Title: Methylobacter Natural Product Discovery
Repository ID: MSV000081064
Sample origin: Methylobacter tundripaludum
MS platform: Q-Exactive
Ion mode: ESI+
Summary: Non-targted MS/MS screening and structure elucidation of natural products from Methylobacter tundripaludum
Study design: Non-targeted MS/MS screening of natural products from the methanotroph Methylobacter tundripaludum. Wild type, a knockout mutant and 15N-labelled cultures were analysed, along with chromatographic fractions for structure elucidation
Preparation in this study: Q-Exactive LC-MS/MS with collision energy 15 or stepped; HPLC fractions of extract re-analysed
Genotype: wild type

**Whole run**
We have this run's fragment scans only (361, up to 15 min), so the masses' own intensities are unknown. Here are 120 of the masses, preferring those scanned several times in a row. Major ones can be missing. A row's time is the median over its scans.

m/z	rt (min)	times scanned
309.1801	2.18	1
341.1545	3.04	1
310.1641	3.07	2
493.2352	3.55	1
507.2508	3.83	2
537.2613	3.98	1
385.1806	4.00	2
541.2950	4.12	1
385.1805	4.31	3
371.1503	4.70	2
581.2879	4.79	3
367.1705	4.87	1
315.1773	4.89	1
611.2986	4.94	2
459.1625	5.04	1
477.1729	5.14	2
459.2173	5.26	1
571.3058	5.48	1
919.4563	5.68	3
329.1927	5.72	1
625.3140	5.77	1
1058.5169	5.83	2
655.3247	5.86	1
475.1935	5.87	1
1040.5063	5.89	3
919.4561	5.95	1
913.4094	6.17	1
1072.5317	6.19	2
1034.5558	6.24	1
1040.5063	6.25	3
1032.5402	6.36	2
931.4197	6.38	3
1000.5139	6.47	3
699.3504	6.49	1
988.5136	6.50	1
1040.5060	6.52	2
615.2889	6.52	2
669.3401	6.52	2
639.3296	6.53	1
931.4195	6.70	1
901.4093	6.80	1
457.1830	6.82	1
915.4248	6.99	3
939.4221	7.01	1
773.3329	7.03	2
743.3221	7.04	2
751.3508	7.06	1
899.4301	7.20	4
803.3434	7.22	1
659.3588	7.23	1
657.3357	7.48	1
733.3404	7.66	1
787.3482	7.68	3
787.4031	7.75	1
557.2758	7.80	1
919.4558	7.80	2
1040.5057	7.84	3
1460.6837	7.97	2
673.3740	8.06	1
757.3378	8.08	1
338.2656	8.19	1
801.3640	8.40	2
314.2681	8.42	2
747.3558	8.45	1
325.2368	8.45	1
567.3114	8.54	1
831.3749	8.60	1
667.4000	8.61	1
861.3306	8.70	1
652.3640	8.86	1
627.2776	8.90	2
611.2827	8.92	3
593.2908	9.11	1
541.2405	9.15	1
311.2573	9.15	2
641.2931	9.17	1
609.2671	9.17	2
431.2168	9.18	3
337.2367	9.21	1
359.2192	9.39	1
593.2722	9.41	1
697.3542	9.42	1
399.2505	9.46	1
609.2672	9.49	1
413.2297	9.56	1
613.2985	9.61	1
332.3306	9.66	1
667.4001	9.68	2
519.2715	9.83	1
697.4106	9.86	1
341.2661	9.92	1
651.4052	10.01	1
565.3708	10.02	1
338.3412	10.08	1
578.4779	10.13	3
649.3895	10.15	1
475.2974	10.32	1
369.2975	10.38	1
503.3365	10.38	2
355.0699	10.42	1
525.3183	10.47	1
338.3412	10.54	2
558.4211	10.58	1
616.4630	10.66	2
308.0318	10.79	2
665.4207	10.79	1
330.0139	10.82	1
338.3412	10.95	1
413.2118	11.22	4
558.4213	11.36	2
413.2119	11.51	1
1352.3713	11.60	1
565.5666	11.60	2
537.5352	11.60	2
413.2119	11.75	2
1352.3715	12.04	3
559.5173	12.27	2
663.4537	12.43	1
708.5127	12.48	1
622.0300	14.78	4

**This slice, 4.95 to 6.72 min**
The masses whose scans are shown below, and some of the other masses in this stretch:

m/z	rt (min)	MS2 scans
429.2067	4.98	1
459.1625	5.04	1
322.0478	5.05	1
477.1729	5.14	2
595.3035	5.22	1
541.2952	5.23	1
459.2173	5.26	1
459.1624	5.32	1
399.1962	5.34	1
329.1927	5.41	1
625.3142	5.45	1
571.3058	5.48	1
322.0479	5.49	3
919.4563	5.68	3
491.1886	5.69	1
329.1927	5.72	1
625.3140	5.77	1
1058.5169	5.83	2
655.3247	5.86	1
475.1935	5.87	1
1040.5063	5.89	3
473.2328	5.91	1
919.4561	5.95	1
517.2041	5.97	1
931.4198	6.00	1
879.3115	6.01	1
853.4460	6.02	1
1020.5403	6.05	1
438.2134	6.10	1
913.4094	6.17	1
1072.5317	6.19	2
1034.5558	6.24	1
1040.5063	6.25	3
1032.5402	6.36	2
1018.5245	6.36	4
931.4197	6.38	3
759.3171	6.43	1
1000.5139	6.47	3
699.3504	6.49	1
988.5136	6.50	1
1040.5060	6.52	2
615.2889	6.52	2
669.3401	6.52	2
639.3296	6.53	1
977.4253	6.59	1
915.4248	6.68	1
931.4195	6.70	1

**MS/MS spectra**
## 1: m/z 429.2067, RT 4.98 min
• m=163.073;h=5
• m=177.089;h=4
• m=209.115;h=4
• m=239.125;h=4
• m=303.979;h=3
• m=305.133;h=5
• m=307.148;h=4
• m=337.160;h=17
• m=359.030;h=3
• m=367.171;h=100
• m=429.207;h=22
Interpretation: Unassigned.

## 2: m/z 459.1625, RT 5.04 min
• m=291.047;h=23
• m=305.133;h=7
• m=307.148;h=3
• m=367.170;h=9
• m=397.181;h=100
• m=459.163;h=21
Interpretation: Best ion formula, uncertain: C22H28NaO9+. Another ion of the same compound would help confirm this. Much of the strong signal is not assigned to this ion.

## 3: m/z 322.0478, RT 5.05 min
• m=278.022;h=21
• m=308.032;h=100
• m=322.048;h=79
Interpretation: No confident match or formula.

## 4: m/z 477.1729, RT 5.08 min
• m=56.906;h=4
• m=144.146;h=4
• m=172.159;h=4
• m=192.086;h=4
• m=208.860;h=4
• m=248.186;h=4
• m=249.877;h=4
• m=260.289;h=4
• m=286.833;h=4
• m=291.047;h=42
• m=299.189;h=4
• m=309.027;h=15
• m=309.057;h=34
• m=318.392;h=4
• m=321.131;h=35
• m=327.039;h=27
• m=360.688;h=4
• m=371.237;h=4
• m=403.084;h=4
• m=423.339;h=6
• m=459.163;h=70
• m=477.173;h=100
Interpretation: Precursor loses H2O to 459.163.

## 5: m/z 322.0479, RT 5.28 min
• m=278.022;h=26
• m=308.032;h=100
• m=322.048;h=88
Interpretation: No confident match or formula.

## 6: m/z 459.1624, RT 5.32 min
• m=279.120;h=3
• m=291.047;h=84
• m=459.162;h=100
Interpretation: Best ion formula, uncertain: C22H28NaO9+. Confidence 0.64.
Peak formulas, by exact mass: 459.162: C22H28NaO9+ precursor | 291.047: C12H12NaO7+

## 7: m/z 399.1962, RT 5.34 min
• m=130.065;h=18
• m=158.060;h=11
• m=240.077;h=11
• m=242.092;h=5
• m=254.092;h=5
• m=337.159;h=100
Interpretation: [M+Na]+ of C14H28N6O6, probably COCN(CO)c1nc(N(COC)COC)nc(N(COC)COC)n1. Confidence 0.79.
Peak formulas, by exact mass: 337.159: C12H22N6NaO4+ | 242.092: C13H12N3O2+ | 158.060: C10H8NO+ | 130.065: C9H8N+
Possible structures for C14H28N6O6 [M+Na]+ (probability): COCN(CO)c1nc(N(COC)COC)nc(N(COC)COC)n1, p=79% | something else, p=21%

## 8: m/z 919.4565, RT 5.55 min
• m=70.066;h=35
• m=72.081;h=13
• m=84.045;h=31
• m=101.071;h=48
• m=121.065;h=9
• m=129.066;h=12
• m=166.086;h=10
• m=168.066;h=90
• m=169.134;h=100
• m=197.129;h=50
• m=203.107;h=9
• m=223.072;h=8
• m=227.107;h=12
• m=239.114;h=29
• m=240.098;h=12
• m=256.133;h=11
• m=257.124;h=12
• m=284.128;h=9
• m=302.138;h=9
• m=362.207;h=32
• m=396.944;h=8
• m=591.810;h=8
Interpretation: By mass alone: 169.134 C9H17N2O+, 168.066 C8H10NO3+, 129.066 C5H9N2O2+, 121.065 C8H9O+, 101.071 C4H9N2O+, 84.045 C4H6NO+, 72.081 C4H10N+, 70.066 C4H8N+. Possible markers: 84.045 (glutamate or glutamine fragment), 70.066 (proline immonium).

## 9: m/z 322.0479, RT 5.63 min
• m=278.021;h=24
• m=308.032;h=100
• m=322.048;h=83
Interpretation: Formula candidates: C14H13NO6P+, score 0.08.

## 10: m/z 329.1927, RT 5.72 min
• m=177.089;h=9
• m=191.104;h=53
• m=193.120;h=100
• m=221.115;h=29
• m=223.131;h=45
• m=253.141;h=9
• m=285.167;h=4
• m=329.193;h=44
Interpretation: No annotation.

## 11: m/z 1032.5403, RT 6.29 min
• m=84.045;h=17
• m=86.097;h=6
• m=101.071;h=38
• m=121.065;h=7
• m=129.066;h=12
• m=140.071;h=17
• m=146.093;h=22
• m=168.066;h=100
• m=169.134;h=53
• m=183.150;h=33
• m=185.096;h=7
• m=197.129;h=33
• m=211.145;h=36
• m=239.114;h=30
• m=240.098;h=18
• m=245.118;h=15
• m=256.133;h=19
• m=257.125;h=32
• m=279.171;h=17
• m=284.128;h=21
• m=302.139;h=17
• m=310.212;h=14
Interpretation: Best ion formula, uncertain: C52H74N9O13+. Confidence 0.66.
Peak formulas, by exact mass: 310.212: C16H28N3O3+ | 284.128: C17H18NO3+ | 279.171: C15H23N2O3+ | 256.133: C16H18NO2+ | 245.118: C15H17O3+ | 239.114: C10H15N4O3+ | 211.145: C11H19N2O2+ | 197.129: C10H17N2O2+ | 185.096: C13H13O+ | 183.150: C10H19N2O+ | 169.134: C9H17N2O+ | 168.066: C8H10NO3+ | 146.093: C5H12N3O2+ | 140.071: C7H10NO2+ | 129.066: C5H9N2O2+ | 121.065: C8H9O+ | 101.071: C4H9N2O+ | 86.097: C5H12N+ | 84.045: C4H6NO+

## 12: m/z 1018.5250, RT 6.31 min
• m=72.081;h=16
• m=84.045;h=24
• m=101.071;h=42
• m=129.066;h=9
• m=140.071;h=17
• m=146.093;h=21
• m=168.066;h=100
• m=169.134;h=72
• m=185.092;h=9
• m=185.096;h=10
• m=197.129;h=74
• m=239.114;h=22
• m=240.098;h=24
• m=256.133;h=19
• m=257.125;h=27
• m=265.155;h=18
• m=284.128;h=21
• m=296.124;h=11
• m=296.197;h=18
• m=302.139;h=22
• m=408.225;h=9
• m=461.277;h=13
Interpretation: By mass alone: 169.134 C9H17N2O+, 168.066 C8H10NO3+, 140.071 C7H10NO2+, 129.066 C5H9N2O2+, 101.071 C4H9N2O+, 84.045 C4H6NO+, 72.081 C4H10N+. Possible markers: 84.045 (glutamate or glutamine fragment).

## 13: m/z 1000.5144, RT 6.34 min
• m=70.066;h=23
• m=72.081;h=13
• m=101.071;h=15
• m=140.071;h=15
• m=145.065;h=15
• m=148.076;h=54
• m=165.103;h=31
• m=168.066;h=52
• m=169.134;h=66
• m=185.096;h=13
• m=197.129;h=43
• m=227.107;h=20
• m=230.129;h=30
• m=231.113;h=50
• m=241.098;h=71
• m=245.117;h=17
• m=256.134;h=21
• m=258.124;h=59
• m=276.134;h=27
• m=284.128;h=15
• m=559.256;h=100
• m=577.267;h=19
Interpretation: By mass alone: 169.134 C9H17N2O+, 168.066 C8H10NO3+, 165.103 C9H13N2O+, 140.071 C7H10NO2+, 101.071 C4H9N2O+, 72.081 C4H10N+, 70.066 C4H8N+. Possible markers: 70.066 (proline immonium).

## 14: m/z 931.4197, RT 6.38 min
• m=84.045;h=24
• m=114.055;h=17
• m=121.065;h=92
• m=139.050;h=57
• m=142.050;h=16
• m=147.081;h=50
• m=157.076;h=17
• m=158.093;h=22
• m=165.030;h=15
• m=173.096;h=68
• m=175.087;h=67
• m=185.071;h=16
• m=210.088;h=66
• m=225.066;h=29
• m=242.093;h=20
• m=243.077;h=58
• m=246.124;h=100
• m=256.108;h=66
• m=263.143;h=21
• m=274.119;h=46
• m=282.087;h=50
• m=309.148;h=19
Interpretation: Best ion formula, uncertain: C46H59N8O13+. Confidence 0.59.
Peak formulas, by exact mass: 309.148: C20H21O3+ | 282.087: C15H12N3O3+ | 274.119: C14H16N3O3+ | 263.143: C19H19O+ | 256.108: C14H14N3O2+ | 246.124: C13H16N3O2+ | 243.077: C13H11N2O3+ | 242.093: C13H12N3O2+ | 225.066: C13H9N2O2+ | 210.088: C9H12N3O3+ | 185.071: C11H9N2O+ | 175.087: C10H11N2O+ | 173.096: C12H13O+ | 165.030: C7H5N2O3+ | 158.093: C6H12N3O2+ | 157.076: C10H9N2+ | 147.081: C10H11O+ | 142.050: C6H8NO3+ | 139.050: C6H7N2O2+ | 121.065: C8H9O+ | 114.055: C5H8NO2+ | 84.045: C4H6NO+

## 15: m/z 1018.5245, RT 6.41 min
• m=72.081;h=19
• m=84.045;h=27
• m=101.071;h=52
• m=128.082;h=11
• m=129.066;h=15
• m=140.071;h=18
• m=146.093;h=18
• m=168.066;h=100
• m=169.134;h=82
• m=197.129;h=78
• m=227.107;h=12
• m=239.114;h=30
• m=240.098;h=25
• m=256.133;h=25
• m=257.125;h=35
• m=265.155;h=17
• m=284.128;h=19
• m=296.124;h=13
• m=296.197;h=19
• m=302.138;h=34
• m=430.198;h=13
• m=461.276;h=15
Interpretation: By mass alone: 169.134 C9H17N2O+, 168.066 C8H10NO3+, 140.071 C7H10NO2+, 129.066 C5H9N2O2+, 101.071 C4H9N2O+, 84.045 C4H6NO+, 72.081 C4H10N+. Possible markers: 84.045 (glutamate or glutamine fragment).

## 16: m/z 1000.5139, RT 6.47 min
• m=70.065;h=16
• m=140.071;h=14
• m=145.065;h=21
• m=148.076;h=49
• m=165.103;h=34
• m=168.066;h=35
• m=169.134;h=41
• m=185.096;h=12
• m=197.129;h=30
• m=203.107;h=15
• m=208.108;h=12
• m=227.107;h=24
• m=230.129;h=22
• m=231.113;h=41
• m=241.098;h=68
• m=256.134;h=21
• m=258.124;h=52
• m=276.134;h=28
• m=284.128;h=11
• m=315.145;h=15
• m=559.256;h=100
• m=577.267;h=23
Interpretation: By mass alone: 169.134 C9H17N2O+, 168.066 C8H10NO3+, 165.103 C9H13N2O+, 140.071 C7H10NO2+, 70.065 C4H8N+. Possible markers: 70.065 (proline immonium).

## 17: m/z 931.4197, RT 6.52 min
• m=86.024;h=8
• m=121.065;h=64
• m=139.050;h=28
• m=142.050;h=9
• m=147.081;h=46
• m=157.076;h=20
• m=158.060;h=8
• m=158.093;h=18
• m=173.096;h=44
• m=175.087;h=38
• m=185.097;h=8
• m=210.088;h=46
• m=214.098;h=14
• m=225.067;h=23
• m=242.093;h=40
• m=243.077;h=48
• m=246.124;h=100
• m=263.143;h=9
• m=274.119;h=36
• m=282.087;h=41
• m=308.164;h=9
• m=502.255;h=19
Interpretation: Best ion formula, uncertain: C46H59N8O13+. Confidence 0.59.
Peak formulas, by exact mass: 308.164: C20H22NO2+ | 282.087: C15H12N3O3+ | 274.119: C14H16N3O3+ | 263.143: C19H19O+ | 246.124: C13H16N3O2+ | 243.077: C13H11N2O3+ | 242.093: C13H12N3O2+ | 225.067: C13H9N2O2+ | 214.098: C12H12N3O+ | 210.088: C9H12N3O3+ | 185.097: C13H13O+ | 175.087: C10H11N2O+ | 173.096: C12H13O+ | 158.093: C6H12N3O2+ | 158.060: C10H8NO+ | 157.076: C10H9N2+ | 147.081: C10H11O+ | 142.050: C6H8NO3+ | 139.050: C6H7N2O2+ | 121.065: C8H9O+ | 86.024: C3H4NO2+

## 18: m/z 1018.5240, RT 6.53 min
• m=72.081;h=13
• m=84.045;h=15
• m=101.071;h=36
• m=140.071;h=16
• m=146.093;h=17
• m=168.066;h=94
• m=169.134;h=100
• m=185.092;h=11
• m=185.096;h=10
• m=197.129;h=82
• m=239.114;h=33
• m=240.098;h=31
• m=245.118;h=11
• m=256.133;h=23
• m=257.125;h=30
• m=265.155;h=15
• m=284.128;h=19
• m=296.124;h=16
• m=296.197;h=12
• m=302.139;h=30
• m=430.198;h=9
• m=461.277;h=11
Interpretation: By mass alone: 169.134 C9H17N2O+, 168.066 C8H10NO3+, 140.071 C7H10NO2+, 101.071 C4H9N2O+, 84.045 C4H6NO+, 72.081 C4H10N+. Possible markers: 84.045 (glutamate or glutamine fragment).

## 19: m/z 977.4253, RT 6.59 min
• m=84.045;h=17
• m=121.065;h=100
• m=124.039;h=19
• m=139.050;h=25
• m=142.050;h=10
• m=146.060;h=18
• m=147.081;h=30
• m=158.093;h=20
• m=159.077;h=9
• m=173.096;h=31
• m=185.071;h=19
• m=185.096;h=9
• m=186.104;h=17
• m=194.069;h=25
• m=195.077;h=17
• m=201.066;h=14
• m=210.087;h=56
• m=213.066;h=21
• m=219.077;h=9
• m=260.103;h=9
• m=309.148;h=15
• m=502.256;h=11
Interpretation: By mass alone: 159.077 C6H11N2O3+, 142.050 C6H8NO3+, 139.050 C6H7N2O2+, 124.039 C6H6NO2+, 121.065 C8H9O+, 84.045 C4H6NO+. Possible markers: 84.045 (glutamate or glutamine fragment).

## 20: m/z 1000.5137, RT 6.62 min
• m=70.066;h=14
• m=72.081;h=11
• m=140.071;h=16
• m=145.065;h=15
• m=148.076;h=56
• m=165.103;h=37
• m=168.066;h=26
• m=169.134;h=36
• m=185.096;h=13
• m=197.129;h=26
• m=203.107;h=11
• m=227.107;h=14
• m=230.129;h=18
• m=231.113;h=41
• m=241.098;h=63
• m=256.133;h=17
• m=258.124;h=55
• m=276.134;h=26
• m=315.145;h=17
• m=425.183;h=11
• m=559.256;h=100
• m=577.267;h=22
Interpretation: By mass alone: 169.134 C9H17N2O+, 168.066 C8H10NO3+, 165.103 C9H13N2O+, 140.071 C7H10NO2+, 72.081 C4H10N+, 70.066 C4H8N+.

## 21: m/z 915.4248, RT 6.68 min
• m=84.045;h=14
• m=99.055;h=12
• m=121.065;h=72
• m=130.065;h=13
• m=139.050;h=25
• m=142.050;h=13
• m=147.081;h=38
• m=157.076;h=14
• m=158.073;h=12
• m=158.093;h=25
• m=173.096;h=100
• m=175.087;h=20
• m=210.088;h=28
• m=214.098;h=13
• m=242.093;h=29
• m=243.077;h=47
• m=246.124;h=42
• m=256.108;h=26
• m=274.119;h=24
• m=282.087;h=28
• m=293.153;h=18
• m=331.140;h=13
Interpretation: Best ion formula, uncertain: C46H59N8O12+. A better scan would help confirm this. Confidence 0.73.
Peak formulas, by exact mass: 293.153: C20H21O2+ | 282.087: C15H12N3O3+ | 274.119: C14H16N3O3+ | 256.108: C14H14N3O2+ | 246.124: C13H16N3O2+ | 243.077: C13H11N2O3+ | 242.093: C13H12N3O2+ | 214.098: C12H12N3O+ | 210.088: C9H12N3O3+ | 175.087: C10H11N2O+ | 173.096: C12H13O+ | 158.093: C6H12N3O2+ | 158.073: C11H10O+• | 157.076: C10H9N2+ | 147.081: C10H11O+ | 142.050: C6H8NO3+ | 139.050: C6H7N2O2+ | 130.065: C9H8N+ | 121.065: C8H9O+ | 99.055: C4H7N2O+ | 84.045: C4H6NO+

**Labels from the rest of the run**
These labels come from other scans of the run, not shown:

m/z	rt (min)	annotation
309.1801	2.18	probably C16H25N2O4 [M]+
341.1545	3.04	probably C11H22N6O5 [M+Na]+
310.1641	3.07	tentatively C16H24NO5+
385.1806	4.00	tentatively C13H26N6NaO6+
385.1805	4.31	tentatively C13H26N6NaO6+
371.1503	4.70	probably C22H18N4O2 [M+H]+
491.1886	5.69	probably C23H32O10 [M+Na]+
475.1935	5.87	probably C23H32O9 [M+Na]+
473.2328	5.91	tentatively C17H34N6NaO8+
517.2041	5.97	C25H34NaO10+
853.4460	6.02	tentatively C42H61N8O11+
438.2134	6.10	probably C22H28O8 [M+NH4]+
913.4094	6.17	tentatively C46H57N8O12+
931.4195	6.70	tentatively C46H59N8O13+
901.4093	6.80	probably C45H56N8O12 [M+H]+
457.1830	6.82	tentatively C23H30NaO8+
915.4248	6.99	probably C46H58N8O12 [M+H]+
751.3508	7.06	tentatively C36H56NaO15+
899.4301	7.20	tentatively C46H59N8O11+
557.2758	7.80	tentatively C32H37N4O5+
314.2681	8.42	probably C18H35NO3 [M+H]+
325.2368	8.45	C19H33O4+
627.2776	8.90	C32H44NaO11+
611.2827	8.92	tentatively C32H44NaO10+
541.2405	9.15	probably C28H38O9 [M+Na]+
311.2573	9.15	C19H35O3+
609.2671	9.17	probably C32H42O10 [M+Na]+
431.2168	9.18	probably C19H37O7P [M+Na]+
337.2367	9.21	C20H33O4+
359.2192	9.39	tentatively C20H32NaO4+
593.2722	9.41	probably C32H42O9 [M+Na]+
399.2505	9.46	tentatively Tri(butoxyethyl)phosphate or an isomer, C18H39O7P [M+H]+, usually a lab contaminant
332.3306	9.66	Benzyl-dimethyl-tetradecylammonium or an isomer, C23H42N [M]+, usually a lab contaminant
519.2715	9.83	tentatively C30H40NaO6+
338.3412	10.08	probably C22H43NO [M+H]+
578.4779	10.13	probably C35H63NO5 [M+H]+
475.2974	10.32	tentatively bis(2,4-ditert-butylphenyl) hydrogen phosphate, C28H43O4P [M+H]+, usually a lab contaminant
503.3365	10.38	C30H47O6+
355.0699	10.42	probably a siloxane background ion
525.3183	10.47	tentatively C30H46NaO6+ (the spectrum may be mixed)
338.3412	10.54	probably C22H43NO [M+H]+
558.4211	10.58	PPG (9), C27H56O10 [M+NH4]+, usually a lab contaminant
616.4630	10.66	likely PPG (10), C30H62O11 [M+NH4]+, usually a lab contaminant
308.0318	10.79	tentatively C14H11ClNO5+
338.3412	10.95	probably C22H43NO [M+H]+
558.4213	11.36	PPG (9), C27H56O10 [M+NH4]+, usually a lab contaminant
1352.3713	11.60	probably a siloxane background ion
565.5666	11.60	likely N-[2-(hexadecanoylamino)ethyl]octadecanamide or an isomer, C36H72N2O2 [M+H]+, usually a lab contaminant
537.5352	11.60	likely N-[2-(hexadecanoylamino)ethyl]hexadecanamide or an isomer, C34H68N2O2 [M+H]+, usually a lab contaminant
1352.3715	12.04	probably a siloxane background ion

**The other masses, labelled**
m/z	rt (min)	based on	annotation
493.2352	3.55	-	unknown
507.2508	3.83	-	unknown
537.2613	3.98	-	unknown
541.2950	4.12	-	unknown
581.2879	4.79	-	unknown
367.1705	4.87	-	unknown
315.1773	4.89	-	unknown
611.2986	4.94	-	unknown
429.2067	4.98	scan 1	unknown
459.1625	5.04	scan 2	tentatively C22H28NaO9+ (the spectrum may be mixed)
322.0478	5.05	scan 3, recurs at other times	unknown (perhaps background, or a peak's tail)
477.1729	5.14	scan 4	unknown
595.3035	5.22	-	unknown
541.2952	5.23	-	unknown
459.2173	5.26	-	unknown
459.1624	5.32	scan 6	tentatively C22H28NaO9+
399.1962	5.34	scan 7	likely COCN(CO)c1nc(N(COC)COC)nc(N(COC)COC)n1, C14H28N6O6 [M+Na]+, usually a lab contaminant
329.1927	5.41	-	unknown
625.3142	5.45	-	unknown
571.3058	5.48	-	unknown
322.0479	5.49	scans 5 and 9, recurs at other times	unknown (perhaps background, or a peak's tail)
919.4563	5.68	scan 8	unknown
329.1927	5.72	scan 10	unknown
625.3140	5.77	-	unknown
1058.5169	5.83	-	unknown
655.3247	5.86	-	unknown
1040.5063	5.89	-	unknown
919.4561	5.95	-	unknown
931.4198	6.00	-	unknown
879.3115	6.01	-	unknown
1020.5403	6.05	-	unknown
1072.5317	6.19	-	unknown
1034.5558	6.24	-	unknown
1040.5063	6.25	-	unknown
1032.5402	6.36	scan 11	tentatively C52H74N9O13+
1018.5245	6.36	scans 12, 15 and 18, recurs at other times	unknown (perhaps background, or a peak's tail)
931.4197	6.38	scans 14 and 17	tentatively C46H59N8O13+
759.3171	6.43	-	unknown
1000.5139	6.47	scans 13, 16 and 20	unknown
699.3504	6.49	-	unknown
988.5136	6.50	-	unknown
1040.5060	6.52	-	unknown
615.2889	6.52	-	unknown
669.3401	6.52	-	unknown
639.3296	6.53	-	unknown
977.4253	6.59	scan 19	unknown
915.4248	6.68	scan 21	tentatively C46H59N8O12+
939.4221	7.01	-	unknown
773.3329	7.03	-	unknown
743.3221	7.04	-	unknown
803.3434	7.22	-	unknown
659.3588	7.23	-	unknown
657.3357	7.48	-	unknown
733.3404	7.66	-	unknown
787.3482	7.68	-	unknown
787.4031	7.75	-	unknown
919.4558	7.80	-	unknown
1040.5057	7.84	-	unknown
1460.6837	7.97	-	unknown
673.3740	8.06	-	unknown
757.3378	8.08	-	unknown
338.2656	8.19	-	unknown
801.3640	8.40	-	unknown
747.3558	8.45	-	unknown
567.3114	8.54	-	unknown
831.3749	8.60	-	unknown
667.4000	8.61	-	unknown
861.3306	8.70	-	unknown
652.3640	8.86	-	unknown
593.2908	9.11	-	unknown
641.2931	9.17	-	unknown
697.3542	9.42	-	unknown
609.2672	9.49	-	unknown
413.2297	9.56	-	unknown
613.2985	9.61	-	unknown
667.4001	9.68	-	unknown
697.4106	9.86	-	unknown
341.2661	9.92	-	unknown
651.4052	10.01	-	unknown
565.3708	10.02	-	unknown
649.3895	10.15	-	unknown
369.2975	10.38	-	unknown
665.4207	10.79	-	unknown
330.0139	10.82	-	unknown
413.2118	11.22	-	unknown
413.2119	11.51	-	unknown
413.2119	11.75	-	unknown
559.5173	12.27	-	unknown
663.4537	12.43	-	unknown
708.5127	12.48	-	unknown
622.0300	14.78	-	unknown